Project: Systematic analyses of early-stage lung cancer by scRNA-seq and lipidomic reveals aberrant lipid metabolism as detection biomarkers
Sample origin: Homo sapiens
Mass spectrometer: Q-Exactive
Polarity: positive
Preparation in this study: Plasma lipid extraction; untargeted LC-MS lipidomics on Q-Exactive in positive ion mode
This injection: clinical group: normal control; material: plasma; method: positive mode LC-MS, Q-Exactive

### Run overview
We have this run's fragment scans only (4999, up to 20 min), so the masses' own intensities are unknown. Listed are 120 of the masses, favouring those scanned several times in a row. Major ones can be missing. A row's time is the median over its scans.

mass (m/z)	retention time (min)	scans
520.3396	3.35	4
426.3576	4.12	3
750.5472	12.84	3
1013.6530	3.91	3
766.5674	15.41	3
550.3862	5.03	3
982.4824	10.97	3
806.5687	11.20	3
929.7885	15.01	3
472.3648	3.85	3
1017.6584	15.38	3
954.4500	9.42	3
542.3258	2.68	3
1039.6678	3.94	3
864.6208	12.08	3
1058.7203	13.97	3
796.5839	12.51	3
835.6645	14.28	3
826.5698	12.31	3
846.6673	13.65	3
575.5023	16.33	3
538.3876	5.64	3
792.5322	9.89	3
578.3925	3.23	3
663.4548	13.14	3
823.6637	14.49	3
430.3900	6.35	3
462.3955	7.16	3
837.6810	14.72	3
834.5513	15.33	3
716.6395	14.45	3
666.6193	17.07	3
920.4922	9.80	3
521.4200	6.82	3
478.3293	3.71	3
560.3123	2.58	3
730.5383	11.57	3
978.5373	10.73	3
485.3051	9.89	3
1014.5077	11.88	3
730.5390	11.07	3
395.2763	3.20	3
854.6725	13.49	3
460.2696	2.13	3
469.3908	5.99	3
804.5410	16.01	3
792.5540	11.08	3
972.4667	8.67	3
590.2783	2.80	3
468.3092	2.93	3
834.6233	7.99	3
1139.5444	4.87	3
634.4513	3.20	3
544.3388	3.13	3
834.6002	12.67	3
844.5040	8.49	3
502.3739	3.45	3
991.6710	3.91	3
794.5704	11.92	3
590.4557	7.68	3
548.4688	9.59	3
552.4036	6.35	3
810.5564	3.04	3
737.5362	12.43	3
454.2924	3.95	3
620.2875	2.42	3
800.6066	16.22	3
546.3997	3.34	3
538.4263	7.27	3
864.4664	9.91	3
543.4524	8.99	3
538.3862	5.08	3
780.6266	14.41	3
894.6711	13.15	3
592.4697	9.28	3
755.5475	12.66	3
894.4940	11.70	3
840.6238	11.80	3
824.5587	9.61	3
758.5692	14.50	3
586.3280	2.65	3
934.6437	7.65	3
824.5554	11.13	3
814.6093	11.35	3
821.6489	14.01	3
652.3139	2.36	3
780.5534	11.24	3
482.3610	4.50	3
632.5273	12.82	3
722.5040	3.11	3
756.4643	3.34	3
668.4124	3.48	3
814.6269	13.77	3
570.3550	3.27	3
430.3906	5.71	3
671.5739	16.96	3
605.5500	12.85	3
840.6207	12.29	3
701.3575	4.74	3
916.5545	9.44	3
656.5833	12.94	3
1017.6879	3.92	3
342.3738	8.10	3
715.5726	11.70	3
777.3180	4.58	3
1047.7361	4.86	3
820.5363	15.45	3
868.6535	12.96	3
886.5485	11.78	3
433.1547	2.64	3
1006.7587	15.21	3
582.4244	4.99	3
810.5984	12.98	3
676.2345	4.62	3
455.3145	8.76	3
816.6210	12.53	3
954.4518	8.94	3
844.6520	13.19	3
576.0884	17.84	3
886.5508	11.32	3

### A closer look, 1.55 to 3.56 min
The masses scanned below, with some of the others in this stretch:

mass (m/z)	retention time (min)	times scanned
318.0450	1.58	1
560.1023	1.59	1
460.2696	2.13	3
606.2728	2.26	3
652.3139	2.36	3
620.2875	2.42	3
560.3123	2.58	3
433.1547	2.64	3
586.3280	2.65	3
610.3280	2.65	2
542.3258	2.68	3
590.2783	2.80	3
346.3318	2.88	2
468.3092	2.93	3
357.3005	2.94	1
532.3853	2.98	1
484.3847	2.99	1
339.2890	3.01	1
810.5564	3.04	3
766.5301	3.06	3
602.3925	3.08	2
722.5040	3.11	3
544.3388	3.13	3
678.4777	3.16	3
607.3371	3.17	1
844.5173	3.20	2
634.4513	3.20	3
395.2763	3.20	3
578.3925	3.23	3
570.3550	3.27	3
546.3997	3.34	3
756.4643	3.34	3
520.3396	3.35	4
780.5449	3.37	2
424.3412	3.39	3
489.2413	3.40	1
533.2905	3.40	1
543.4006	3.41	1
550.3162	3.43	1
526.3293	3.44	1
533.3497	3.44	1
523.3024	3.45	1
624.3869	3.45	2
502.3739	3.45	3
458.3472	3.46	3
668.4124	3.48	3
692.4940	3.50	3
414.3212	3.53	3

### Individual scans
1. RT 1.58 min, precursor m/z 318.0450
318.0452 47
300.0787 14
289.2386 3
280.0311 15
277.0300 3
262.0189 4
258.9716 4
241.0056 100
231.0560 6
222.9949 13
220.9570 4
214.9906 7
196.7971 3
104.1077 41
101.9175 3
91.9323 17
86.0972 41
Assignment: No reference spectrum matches. Tentative formulas, best first: C17H14Cl2NO+ 0.56. The first would be C17H13Cl2NO as [M+H]+. Assuming C17H14Cl2NO+: peaks explained: 280.0311 C14H12Cl2NO+, 262.0189 C14H10Cl2N+.

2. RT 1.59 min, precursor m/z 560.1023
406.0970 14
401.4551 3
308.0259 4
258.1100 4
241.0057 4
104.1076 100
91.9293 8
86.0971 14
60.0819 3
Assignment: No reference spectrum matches. Tentative formulas, best first: C23H23NNaO14+ 0.12. By mass alone: 104.1076 C5H14NO+, 86.0971 C5H12N+. Commonly read as 104.1076 (choline), though other structures fit.

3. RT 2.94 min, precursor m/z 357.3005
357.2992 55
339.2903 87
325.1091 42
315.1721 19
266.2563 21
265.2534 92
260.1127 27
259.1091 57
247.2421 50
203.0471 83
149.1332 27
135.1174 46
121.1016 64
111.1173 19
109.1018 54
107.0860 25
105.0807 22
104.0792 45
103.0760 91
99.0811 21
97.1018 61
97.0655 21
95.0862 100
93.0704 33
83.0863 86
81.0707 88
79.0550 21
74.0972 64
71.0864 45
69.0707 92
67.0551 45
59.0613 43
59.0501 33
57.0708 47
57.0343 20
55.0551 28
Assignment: Likely the lipid MG 18:1 (C21H40O4, [M+H]+).
Fragment ions: 357.2992 = C21H41O4+ (precursor); 339.2903 = C21H39O3+ loss of H2O; 265.2534 = C18H33O+ loss of C3H8O3; 247.2421 = C18H31+; 149.1332 = C11H17+; 135.1174 = C10H15+; 121.1016 = C9H13+; 111.1173 = C8H15+; 109.1018 = C8H13+; 107.0860 = C8H11+; 103.0760 = C5H11O2+; 99.0811 = C6H11O+; 97.1018 = C7H13+; 97.0655 = C6H9O+; 95.0862 = C7H11+; 93.0704 = C7H9+; 83.0863 = C6H11+; 81.0707 = C6H9+; 79.0550 = C6H7+; 71.0864 = C5H11+; 69.0707 = C5H9+; 67.0551 = C5H7+; 59.0501 = C3H7O+; 57.0708 = C4H9+; 57.0343 = C3H5O+; 55.0551 = C4H7+

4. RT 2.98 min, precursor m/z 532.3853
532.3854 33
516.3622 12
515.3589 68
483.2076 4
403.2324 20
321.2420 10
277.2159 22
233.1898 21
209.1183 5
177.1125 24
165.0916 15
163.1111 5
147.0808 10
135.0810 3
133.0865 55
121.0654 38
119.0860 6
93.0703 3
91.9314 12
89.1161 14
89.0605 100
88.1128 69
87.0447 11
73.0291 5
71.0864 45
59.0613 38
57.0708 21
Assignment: Composition C28H54NO8+; not identified further. Class: Benzene and substituted derivatives.
Fragment ions: 532.3854 = C28H54NO8+ (precursor); 515.3589 = C28H51O8+ loss of NH3; 403.2324 = C20H35O8+; 277.2159 = C18H29O2+; 233.1898 = C16H25O+; 209.1183 = C12H17O3+; 165.0916 = C10H13O2+; 147.0808 = C10H11O+; 121.0654 = C8H9O+; 119.0860 = C9H11+; 87.0447 = C4H7O2+; 73.0291 = C3H5O2+; 71.0864 = C5H11+; 57.0708 = C4H9+

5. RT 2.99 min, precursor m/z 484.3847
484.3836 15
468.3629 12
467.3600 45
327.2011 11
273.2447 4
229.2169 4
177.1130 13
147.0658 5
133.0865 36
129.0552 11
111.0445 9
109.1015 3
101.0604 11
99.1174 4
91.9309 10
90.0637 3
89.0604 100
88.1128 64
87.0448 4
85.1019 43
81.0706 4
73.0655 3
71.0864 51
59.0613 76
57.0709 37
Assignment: Composition C24H54NO8+; not identified further. Class: Organooxygen compounds.
Fragment ions: 484.3836 = C24H54NO8+ (precursor); 467.3600 = C24H51O8+ loss of NH3; 327.2011 = C14H31O8+; 229.2169 = C14H29O2+; 177.1130 = C8H17O4+; 147.0658 = C6H11O4+; 133.0865 = C6H13O3+; 129.0552 = C6H9O3+; 111.0445 = C6H7O2+; 101.0604 = C5H9O2+; 99.1174 = C7H15+; 89.0604 = C4H9O2+; 85.1019 = C6H13+; 71.0864 = C5H11+; 57.0709 = C4H9+

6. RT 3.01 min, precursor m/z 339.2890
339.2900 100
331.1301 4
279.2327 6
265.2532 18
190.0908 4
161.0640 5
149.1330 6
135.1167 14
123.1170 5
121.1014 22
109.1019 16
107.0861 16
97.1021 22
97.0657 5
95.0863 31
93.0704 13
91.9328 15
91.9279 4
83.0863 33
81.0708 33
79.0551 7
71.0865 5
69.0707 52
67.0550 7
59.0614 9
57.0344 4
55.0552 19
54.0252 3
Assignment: Appears at about the same time as scan 3, and the two masses fit one molecule, C21H40O4, as [M+H]+ there and [M+H-H2O]+ here. That would make the ion C21H39O3+.
Fragment ions: 339.2900 = C21H39O3+ (precursor); 279.2327 = C18H31O2+ loss of C3H8O; 265.2532 = C18H33O+ loss of C3H6O2; 149.1330 = C11H17+; 135.1167 = C10H15+; 123.1170 = C9H15+; 121.1014 = C9H13+; 109.1019 = C8H13+; 107.0861 = C8H11+; 97.1021 = C7H13+; 97.0657 = C6H9O+; 95.0863 = C7H11+; 93.0704 = C7H9+; 83.0863 = C6H11+; 81.0708 = C6H9+; 79.0551 = C6H7+; 71.0865 = C5H11+; 69.0707 = C5H9+; 67.0550 = C5H7+; 57.0344 = C3H5O+; 55.0552 = C4H7+

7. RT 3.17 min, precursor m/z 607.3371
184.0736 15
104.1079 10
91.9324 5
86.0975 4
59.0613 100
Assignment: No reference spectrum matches. No confident formula. By mass alone: 104.1079 C5H14NO+, 59.0613 C2H7N2+.

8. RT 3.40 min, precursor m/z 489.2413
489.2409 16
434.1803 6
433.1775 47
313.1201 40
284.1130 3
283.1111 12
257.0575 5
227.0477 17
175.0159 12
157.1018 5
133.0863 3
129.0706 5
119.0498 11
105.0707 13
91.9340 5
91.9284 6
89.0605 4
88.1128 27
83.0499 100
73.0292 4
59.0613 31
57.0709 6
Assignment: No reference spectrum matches. No confident formula. By mass alone: 157.1018 C12H13+, 105.0707 C8H9+, 88.1128 C5H14N+, 59.0613 C2H7N2+, 57.0709 C4H9+.

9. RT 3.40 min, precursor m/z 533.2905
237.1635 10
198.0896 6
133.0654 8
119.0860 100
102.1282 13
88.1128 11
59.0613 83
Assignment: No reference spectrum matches. No confident formula. By mass alone: 119.0860 C9H11+, 102.1282 C6H16N+, 88.1128 C5H14N+, 59.0613 C2H7N2+.

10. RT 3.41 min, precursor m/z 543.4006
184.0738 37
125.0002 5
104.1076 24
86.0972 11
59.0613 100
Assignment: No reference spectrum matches. No confident formula. By mass alone: 104.1076 C5H14NO+, 86.0972 C5H12N+, 59.0613 C2H7N2+. Commonly read as 104.1076 (choline), though other structures fit.

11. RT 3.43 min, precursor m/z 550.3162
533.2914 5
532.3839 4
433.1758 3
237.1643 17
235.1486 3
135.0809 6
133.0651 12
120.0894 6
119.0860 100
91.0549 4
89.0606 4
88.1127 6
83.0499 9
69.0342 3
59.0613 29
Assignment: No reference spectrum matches. Tentative formulas, best first: C23H42F2N7O6+ 0.53; C28H44N3O8+ 0.15; C25H48N3O8S+ 0.09. The first would be C23H41F2N7O6 as [M+H]+. Assuming C23H42F2N7O6+: fragment formulas: 533.2914 C23H39F2N6O6+, 119.0860 C9H11+, 88.1127 C5H14N+, 83.0499 C5H7O+, 59.0613 C2H7N2+.

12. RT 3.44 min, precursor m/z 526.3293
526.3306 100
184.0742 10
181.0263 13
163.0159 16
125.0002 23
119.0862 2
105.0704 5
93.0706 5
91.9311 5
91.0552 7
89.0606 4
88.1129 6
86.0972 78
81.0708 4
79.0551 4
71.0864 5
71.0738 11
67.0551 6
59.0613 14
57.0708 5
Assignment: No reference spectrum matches. No confident formula. By mass alone: 105.0704 C8H9+, 93.0706 C7H9+, 91.0552 C7H7+, 88.1129 C5H14N+, 86.0972 C5H12N+, 79.0551 C6H7+, 71.0864 C5H11+, 67.0551 C5H7+, 59.0613 C2H7N2+, 57.0708 C4H9+.

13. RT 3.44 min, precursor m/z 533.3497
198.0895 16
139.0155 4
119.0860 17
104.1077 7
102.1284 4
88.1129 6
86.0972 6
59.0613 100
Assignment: Best ion formula, uncertain: C30H50N2O4P+. This ion alone may not settle the call.
Fragment ions: 198.0895 = C6H17NO4P+; 119.0860 = C9H11+; 104.1077 = C5H14NO+; 88.1129 = C5H14N+; 86.0972 = C5H12N+; 59.0613 = C2H7N2+

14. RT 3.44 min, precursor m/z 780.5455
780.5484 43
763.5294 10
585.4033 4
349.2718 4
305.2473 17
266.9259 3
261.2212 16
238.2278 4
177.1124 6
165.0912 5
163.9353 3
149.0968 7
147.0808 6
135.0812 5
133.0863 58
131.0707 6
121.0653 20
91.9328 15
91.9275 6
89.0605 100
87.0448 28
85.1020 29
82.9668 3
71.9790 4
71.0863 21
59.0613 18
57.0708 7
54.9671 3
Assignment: Best ion formula, uncertain: C40H78NO13+.
Fragment ions: 780.5484 = C40H78NO13+ (precursor); 763.5294 = C40H75O13+ loss of NH3; 305.2473 = C20H33O2+; 261.2212 = C18H29O+; 177.1124 = C8H17O4+; 165.0912 = C10H13O2+; 149.0968 = C10H13O+; 147.0808 = C10H11O+; 135.0812 = C9H11O+; 133.0863 = C6H13O3+; 131.0707 = C6H11O3+; 121.0653 = C8H9O+; 89.0605 = C4H9O2+; 87.0448 = C4H7O2+; 85.1020 = C6H13+; 71.0863 = C5H11+; 57.0708 = C4H9+

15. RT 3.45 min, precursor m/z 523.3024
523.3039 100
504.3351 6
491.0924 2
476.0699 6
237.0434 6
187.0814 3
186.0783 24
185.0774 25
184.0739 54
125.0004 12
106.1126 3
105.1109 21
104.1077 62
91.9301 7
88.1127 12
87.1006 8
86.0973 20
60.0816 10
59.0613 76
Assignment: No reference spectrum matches. No confident formula. By mass alone: 104.1077 C5H14NO+, 88.1127 C5H14N+, 86.0973 C5H12N+, 60.0816 C3H10N+, 59.0613 C2H7N2+. Commonly read as 104.1077 (choline), though other structures fit.

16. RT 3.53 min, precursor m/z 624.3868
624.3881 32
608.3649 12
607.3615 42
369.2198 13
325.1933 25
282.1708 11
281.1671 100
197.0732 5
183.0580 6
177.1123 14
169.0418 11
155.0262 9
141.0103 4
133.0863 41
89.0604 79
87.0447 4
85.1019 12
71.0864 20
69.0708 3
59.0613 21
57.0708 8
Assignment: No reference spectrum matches. No confident formula. Mass differences fit NH3 to 607.3615. By mass alone: 89.0604 C4H9O2+, 85.1019 C6H13+, 71.0864 C5H11+, 59.0613 C2H7N2+, 57.0708 C4H9+. Commonly read as 89.0604 (polyethylene glycol unit), though other structures fit.

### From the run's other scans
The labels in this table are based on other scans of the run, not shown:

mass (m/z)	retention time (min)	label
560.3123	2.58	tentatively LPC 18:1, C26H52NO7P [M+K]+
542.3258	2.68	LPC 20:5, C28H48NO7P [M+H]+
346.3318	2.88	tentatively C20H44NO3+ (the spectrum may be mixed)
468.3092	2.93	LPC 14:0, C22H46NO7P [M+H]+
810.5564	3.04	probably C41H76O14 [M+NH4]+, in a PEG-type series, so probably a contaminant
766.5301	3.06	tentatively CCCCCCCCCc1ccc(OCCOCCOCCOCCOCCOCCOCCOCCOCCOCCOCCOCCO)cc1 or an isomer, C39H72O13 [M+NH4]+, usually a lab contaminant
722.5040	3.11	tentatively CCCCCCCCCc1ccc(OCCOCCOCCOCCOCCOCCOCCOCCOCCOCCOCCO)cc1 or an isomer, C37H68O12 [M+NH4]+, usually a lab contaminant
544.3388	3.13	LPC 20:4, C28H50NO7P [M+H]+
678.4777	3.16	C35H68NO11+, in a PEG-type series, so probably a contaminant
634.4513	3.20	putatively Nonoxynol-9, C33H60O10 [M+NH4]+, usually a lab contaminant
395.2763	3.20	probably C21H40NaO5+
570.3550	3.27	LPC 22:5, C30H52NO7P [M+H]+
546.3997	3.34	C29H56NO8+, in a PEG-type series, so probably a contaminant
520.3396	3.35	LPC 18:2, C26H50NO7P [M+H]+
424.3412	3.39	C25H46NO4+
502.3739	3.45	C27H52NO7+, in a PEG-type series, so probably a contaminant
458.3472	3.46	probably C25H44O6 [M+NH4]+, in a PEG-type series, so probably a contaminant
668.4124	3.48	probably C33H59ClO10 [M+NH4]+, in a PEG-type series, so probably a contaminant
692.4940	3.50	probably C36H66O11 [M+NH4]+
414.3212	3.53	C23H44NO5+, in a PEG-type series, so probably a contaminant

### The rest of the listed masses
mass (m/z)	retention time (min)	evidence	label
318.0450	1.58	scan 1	unassigned
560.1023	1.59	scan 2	unassigned
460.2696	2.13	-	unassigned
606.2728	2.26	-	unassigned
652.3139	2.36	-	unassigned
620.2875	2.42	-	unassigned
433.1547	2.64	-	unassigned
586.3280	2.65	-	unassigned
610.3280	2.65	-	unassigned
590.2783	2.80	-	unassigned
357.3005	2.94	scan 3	likely MG 18:1, C21H40O4 [M+H]+
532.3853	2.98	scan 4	C28H54NO8+, in a PEG-type series, so probably a contaminant
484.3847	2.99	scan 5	C24H54NO8+
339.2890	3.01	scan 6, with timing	probably [M+H-H2O]+ of the molecule that gives 357.3005 (likely MG 18:1)
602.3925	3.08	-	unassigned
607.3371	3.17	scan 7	unassigned
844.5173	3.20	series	probably a PEG-type polymer or detergent, in a series with steps of C2H4O
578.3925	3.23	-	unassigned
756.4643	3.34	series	probably a PEG-type polymer or detergent, in a series with steps of C2H4O
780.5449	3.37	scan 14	tentatively C40H78NO13+
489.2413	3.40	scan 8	unassigned
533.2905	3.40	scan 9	unassigned
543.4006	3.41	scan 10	unassigned
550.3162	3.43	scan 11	unassigned
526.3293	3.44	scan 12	unassigned
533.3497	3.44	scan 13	tentatively C30H50N2O4P+
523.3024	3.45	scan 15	unassigned
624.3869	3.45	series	probably a PEG-type polymer or detergent, in a series with steps of C2H4O

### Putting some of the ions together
- At 2.94 min, 2 masses probably come from one molecule, likely MG 18:1 (C21H40O4): 357.3005 [M+H]+ and 339.2890 [M+H-H2O]+.